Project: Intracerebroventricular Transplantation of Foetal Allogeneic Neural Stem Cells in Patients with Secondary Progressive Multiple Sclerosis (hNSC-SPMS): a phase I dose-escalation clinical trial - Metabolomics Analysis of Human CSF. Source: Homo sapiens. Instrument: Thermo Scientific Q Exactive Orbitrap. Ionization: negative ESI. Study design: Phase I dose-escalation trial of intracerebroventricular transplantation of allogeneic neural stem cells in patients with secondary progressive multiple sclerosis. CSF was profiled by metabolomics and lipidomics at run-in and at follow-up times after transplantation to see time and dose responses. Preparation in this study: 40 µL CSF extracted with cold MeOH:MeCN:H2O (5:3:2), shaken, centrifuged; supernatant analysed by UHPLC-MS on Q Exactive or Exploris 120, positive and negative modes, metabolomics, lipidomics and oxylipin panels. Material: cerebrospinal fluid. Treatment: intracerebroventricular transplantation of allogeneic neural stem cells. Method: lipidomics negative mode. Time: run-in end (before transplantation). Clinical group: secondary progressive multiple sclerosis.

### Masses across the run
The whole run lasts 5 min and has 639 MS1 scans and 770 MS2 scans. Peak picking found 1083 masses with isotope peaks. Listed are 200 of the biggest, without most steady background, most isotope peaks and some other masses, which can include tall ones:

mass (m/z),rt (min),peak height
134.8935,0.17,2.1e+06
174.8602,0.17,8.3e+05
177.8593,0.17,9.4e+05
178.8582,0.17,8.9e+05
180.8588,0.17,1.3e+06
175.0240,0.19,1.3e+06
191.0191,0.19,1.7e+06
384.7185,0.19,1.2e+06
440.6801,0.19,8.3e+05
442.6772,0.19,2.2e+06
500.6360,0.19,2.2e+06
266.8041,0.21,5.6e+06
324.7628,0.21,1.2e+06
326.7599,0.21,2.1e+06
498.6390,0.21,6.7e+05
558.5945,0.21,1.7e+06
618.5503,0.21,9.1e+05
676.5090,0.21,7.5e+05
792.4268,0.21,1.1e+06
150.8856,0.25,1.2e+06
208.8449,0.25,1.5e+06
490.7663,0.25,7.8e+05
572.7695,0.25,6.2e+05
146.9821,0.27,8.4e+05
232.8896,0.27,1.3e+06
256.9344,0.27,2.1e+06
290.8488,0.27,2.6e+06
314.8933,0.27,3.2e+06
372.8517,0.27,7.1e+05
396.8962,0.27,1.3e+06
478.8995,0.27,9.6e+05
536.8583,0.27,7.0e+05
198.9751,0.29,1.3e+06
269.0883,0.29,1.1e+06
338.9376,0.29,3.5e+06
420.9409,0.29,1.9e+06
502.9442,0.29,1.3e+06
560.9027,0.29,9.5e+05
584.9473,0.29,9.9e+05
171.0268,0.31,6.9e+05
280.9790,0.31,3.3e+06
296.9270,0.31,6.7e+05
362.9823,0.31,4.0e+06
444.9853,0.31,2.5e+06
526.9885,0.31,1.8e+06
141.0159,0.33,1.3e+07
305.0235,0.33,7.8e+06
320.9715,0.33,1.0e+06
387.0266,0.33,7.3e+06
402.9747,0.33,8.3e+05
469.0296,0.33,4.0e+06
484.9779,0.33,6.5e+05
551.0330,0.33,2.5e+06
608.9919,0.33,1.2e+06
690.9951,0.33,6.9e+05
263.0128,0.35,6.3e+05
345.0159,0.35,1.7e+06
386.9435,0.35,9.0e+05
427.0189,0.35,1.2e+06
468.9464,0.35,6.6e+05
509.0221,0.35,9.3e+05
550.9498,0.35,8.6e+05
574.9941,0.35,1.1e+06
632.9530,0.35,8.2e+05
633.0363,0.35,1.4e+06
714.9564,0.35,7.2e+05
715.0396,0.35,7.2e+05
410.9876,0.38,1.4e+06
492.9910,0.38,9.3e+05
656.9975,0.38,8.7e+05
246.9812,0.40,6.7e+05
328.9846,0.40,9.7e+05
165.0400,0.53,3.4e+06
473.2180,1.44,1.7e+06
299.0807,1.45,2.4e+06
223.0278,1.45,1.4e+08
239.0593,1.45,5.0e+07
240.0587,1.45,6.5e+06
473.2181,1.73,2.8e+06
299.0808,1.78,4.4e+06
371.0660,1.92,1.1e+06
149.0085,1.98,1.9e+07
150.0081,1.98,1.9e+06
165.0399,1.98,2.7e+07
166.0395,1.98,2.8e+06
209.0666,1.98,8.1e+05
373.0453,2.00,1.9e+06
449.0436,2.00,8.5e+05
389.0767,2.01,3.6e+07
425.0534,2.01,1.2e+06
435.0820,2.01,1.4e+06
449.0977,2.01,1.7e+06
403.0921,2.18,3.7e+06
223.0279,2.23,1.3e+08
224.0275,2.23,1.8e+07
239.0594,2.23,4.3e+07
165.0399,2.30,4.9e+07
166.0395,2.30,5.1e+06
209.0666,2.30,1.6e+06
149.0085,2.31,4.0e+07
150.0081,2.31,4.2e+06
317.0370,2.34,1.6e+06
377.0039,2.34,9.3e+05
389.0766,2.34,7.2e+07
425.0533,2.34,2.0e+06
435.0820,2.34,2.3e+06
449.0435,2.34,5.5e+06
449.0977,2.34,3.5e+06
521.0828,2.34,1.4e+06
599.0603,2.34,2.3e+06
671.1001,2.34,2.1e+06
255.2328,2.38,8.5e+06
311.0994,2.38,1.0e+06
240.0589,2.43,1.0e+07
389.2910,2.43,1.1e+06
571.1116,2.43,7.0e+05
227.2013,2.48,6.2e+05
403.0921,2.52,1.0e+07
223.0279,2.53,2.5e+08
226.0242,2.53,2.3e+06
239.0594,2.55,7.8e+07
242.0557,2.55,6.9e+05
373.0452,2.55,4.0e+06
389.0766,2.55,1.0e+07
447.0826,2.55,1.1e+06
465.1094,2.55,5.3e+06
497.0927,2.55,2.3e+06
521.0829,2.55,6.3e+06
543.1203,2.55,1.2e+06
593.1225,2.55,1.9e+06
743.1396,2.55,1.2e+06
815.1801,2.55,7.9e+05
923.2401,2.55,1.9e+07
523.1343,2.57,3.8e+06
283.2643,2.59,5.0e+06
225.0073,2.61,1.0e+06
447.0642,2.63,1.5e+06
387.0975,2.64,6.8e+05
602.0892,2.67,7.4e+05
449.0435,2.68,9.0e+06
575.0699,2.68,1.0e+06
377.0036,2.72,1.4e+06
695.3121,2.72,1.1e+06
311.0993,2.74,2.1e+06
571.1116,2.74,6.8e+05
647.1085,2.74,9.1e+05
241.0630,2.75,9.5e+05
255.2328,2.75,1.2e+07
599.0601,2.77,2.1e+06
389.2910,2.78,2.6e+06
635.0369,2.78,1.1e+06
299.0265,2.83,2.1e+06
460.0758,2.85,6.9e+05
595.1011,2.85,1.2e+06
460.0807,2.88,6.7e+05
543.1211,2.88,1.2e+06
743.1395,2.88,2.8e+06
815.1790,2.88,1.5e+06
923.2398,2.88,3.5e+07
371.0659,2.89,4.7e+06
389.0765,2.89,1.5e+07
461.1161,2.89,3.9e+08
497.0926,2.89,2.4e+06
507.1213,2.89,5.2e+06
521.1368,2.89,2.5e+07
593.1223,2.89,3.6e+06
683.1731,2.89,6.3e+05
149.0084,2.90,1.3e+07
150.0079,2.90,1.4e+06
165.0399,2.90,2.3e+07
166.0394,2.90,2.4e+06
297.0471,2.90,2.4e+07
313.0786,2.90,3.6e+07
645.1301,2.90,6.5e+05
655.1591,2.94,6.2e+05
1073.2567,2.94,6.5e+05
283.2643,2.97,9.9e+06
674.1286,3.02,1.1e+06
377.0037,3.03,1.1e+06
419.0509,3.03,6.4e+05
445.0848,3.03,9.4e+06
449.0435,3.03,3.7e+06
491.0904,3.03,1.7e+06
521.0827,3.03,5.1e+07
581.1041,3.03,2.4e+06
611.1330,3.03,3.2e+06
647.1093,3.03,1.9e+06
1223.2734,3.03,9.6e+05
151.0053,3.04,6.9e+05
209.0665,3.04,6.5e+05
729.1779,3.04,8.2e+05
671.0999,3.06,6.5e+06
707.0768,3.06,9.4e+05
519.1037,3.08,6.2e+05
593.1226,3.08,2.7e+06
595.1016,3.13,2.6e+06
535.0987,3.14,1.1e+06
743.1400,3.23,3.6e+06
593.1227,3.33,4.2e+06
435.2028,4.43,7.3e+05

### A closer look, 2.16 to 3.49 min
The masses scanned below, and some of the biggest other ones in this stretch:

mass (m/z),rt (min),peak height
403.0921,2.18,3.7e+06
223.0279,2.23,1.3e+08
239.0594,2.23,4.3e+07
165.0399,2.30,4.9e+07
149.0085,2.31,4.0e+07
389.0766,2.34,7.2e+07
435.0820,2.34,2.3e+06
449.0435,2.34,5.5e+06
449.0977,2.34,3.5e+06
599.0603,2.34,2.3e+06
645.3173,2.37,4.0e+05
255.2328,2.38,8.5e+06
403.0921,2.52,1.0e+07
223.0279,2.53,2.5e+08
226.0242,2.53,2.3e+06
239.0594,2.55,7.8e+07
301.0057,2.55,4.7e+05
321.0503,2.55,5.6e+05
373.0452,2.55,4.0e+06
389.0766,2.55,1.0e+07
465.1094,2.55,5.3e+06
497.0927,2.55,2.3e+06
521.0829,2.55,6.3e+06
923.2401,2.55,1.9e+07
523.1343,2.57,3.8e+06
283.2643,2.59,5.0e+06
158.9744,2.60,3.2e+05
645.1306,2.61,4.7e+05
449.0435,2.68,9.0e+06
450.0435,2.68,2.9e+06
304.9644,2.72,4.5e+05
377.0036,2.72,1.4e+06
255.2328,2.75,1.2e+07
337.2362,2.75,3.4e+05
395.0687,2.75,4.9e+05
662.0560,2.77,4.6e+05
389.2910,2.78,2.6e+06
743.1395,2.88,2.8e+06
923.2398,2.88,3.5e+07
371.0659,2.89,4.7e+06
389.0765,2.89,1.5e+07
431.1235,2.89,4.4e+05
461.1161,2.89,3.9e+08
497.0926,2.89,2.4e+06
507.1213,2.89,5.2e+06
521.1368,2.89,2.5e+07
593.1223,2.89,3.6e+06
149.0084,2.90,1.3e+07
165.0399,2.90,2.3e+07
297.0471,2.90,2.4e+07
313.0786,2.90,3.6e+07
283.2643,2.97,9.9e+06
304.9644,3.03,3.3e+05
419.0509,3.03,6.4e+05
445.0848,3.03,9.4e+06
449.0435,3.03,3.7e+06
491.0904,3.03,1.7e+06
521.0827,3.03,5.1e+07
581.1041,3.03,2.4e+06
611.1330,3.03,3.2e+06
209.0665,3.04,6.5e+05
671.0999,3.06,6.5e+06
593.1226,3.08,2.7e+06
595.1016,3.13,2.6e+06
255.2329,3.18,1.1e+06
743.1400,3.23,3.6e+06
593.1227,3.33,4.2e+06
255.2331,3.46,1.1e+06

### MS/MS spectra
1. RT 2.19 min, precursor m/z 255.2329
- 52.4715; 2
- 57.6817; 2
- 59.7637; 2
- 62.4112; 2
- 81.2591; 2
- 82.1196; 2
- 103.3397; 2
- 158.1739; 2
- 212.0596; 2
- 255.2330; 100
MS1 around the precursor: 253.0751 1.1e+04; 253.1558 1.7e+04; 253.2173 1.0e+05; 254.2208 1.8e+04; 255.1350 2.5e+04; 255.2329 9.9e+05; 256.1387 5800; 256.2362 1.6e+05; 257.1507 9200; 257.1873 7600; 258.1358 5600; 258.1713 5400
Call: Best ion formula, uncertain: C16H31O2-. This scan alone may not settle the call.

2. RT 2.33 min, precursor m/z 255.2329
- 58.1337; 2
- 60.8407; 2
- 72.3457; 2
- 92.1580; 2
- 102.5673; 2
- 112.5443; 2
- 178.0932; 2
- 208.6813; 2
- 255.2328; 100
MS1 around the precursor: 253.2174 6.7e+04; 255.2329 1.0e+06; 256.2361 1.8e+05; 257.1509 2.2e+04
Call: Best ion formula, uncertain: C16H31O2-. This scan alone may not settle the call.

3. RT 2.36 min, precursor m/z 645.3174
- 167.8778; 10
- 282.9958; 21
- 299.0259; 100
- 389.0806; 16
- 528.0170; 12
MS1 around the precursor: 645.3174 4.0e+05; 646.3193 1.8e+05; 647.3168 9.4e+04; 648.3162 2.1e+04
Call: Ranked ion formulas (unconfirmed): C28H55O12P2- 0.37; C35H50O9P- 0.25.

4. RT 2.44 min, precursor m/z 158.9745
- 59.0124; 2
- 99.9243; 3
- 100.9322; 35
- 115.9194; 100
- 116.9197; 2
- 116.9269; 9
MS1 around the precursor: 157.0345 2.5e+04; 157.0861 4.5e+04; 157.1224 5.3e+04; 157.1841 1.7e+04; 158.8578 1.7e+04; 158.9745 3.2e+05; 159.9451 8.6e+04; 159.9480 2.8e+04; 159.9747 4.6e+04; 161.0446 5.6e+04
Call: Likely inorganic or metal-containing ion.

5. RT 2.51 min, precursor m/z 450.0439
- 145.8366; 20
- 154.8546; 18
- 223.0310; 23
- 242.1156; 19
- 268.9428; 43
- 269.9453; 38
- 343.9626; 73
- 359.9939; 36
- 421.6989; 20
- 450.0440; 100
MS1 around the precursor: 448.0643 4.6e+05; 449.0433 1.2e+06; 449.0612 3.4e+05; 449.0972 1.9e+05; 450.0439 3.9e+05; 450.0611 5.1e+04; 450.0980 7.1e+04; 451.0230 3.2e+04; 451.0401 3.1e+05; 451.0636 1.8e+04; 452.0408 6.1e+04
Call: Likely inorganic or metal-containing ion.

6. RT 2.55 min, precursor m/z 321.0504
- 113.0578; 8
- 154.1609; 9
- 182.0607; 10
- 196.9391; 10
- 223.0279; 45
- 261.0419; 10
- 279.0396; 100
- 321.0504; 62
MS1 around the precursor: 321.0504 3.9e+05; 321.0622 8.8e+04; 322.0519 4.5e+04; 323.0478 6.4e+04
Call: Losses from the precursor: C2H2O to 279.0396.

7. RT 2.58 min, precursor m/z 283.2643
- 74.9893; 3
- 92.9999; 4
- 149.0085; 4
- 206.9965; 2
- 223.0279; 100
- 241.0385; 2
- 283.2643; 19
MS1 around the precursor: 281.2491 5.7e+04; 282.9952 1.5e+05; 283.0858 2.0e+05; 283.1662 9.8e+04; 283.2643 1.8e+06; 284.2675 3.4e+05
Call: Best ion formula, uncertain: C18H35O2-. Some main peaks are unassigned, so the spectrum may be mixed.

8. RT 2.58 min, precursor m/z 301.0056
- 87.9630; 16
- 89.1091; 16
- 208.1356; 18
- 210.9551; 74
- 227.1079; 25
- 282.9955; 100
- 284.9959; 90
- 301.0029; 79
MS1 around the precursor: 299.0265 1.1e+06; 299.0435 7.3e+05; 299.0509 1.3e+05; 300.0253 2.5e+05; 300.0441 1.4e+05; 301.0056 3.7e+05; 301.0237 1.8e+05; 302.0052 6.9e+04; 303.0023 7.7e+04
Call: Losses from the precursor: H2O to 282.9955. Low-mass fragments fit 89.1091 C4H13N2-.

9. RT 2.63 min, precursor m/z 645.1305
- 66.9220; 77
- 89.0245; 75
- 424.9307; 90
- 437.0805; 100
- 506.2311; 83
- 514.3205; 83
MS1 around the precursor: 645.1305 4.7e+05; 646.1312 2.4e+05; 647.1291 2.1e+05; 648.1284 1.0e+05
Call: Best ion formula, uncertain: C26H29O19-. This scan alone may not settle the call. Some main peaks are unassigned, so the spectrum may be mixed.

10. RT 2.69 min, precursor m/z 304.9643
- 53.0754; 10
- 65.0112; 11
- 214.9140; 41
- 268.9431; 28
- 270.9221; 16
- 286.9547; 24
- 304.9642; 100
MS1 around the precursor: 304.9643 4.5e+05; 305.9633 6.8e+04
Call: Likely inorganic or metal-containing ion.

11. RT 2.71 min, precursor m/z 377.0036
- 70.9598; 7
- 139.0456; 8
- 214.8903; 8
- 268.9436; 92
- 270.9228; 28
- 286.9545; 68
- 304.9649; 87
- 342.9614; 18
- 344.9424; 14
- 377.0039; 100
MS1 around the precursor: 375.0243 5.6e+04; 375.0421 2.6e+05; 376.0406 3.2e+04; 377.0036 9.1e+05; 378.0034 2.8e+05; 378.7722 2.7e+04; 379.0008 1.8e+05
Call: Likely inorganic or metal-containing ion.

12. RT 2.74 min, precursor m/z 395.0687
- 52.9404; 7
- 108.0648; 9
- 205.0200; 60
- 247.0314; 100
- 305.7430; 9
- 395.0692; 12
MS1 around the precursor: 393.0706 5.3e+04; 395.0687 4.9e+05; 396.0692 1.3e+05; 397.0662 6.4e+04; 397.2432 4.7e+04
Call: Ranked ion formulas (unconfirmed): C15H17N4O5P2- 0.14; C11H15N4O12- 0.11.

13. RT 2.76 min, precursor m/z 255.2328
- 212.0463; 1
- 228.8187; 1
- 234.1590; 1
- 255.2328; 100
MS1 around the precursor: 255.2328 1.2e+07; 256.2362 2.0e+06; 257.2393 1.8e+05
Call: Best ion formula, uncertain: C16H31O2-.

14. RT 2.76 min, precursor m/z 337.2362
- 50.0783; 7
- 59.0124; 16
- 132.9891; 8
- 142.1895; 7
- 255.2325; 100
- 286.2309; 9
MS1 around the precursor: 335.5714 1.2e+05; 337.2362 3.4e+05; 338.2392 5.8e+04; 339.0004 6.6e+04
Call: Best ion formula, uncertain: C20H33O4-.
Fragment ions: 255.2325 C16H31O2- loss of C4H2O2

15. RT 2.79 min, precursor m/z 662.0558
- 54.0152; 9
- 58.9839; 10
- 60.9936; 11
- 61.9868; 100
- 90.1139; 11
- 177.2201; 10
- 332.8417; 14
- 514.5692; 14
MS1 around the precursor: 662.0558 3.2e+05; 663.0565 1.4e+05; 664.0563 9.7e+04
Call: Likely inorganic or metal-containing ion.

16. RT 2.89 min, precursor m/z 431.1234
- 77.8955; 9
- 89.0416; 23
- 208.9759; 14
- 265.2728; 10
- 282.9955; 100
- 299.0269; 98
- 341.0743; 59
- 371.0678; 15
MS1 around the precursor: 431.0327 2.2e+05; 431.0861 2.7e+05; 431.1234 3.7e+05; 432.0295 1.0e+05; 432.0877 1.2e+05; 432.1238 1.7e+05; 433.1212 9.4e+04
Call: Likely metal adduct ion. The spectrum may be mixed.

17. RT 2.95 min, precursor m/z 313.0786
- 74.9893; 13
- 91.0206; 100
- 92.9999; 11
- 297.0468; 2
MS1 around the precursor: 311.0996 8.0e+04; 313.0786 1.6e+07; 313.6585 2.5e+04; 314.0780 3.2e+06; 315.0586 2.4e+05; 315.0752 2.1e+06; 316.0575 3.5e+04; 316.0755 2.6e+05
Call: Ranked ion formulas (unconfirmed): C14H18ClN2O2S- 0.13.

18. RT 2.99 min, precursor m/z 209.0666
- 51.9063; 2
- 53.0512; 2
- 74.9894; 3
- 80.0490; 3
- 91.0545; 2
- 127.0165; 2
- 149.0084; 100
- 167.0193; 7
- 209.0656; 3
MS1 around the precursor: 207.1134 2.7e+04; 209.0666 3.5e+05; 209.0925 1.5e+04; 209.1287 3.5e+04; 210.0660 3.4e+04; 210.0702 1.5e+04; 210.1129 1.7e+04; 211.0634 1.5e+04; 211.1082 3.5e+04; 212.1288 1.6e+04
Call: Ranked ion formulas (unconfirmed): C6H8F3N4O- 0.67. Top candidate: [M-H]- of C6H9F3N4O.

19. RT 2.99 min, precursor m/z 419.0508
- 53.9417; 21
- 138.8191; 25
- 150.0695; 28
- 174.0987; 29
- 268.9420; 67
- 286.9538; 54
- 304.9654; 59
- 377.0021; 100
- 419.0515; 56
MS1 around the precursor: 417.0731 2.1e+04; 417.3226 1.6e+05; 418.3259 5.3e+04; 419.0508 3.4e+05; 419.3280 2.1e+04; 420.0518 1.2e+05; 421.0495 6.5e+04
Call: Likely inorganic or metal-containing ion.

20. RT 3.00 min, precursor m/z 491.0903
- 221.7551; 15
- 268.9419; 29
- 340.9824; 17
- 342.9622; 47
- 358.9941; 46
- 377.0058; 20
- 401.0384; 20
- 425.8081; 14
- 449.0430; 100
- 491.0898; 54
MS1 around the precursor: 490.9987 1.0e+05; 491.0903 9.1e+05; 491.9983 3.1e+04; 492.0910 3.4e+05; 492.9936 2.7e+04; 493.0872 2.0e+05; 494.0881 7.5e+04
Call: Ranked ion formulas (unconfirmed): C19H25O11P2- 0.25. Losses from the precursor: C3H6 to 449.0430.

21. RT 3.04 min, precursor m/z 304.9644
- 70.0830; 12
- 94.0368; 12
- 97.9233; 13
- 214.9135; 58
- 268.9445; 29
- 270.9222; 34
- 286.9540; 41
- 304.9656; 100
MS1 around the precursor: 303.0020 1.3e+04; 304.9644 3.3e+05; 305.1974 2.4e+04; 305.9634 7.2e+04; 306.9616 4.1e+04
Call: Likely inorganic or metal-containing ion.

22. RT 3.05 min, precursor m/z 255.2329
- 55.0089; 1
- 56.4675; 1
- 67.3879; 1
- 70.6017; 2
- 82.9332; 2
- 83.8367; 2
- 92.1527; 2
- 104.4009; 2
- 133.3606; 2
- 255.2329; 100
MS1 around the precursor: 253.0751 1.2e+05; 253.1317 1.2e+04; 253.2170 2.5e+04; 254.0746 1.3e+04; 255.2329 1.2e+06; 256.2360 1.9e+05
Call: Best ion formula, uncertain: C16H31O2-. This scan alone may not settle the call.

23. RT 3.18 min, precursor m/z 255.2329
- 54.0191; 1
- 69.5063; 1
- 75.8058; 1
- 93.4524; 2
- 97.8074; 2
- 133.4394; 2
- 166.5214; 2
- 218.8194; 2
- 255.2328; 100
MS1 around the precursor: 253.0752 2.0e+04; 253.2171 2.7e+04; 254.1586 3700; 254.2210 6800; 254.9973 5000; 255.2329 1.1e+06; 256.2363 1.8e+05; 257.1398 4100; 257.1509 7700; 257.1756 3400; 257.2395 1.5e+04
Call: The ion is C16H31O2-. This scan alone may not settle the call.

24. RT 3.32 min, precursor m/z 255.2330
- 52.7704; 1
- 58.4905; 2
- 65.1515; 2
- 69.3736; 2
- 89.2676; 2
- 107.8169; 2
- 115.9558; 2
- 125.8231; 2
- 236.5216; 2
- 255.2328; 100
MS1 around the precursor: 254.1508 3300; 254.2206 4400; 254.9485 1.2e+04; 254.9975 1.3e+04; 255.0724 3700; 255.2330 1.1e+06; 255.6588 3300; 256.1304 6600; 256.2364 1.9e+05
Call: Best ion formula, uncertain: C16H31O2-. This scan alone may not settle the call.

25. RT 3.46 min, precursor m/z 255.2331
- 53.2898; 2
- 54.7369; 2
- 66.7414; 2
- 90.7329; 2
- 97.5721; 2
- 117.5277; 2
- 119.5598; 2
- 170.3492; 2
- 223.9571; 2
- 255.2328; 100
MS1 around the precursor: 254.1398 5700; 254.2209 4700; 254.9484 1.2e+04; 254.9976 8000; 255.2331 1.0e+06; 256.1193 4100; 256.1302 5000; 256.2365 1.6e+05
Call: Best ion formula, uncertain: C16H31O2-. This scan alone may not settle the call.

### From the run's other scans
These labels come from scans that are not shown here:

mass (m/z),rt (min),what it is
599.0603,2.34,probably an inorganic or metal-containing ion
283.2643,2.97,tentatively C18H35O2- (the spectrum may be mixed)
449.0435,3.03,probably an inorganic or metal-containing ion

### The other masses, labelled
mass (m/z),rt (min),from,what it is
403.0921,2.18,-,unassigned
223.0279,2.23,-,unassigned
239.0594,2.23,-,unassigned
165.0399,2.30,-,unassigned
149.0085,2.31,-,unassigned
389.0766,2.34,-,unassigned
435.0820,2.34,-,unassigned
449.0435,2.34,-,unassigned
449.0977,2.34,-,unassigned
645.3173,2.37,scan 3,unassigned
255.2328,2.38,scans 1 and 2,tentatively C16H31O2-
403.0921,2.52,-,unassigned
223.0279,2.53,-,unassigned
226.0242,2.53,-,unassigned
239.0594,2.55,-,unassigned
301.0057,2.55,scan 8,unassigned
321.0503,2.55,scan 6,unassigned
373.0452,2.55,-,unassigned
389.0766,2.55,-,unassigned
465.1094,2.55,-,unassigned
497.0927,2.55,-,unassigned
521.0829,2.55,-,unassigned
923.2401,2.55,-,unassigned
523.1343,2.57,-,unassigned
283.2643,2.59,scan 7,tentatively C18H35O2- (the spectrum may be mixed)
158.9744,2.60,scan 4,probably an inorganic or metal-containing ion
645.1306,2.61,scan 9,tentatively C26H29O19- (the spectrum may be mixed)
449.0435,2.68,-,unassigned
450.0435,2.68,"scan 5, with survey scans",probably an isotope peak of 449.0435
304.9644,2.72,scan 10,probably an inorganic or metal-containing ion
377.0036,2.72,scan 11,probably an inorganic or metal-containing ion
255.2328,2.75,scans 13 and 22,tentatively C16H31O2-
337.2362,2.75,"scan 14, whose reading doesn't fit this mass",unassigned
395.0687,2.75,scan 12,unassigned
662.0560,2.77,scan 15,probably an inorganic or metal-containing ion
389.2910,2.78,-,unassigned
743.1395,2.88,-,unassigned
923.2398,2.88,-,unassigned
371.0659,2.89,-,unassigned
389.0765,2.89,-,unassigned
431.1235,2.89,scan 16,probably a metal adduct ion
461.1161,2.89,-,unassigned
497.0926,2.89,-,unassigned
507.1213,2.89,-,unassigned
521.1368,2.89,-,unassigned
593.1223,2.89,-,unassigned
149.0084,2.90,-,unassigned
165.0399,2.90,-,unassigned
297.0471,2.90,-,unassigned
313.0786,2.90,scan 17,unassigned
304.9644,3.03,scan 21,probably an inorganic or metal-containing ion
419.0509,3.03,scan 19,probably an inorganic or metal-containing ion
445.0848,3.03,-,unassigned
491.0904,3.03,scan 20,unassigned
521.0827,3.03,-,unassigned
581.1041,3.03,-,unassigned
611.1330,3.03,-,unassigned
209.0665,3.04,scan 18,unassigned
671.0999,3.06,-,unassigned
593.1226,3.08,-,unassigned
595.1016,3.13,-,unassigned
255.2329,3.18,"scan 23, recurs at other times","probably C16H31O2- (perhaps background, or a peak's tail)"
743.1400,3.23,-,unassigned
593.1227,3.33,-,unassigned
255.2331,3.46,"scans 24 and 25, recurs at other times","tentatively C16H31O2- (perhaps background, or a peak's tail)"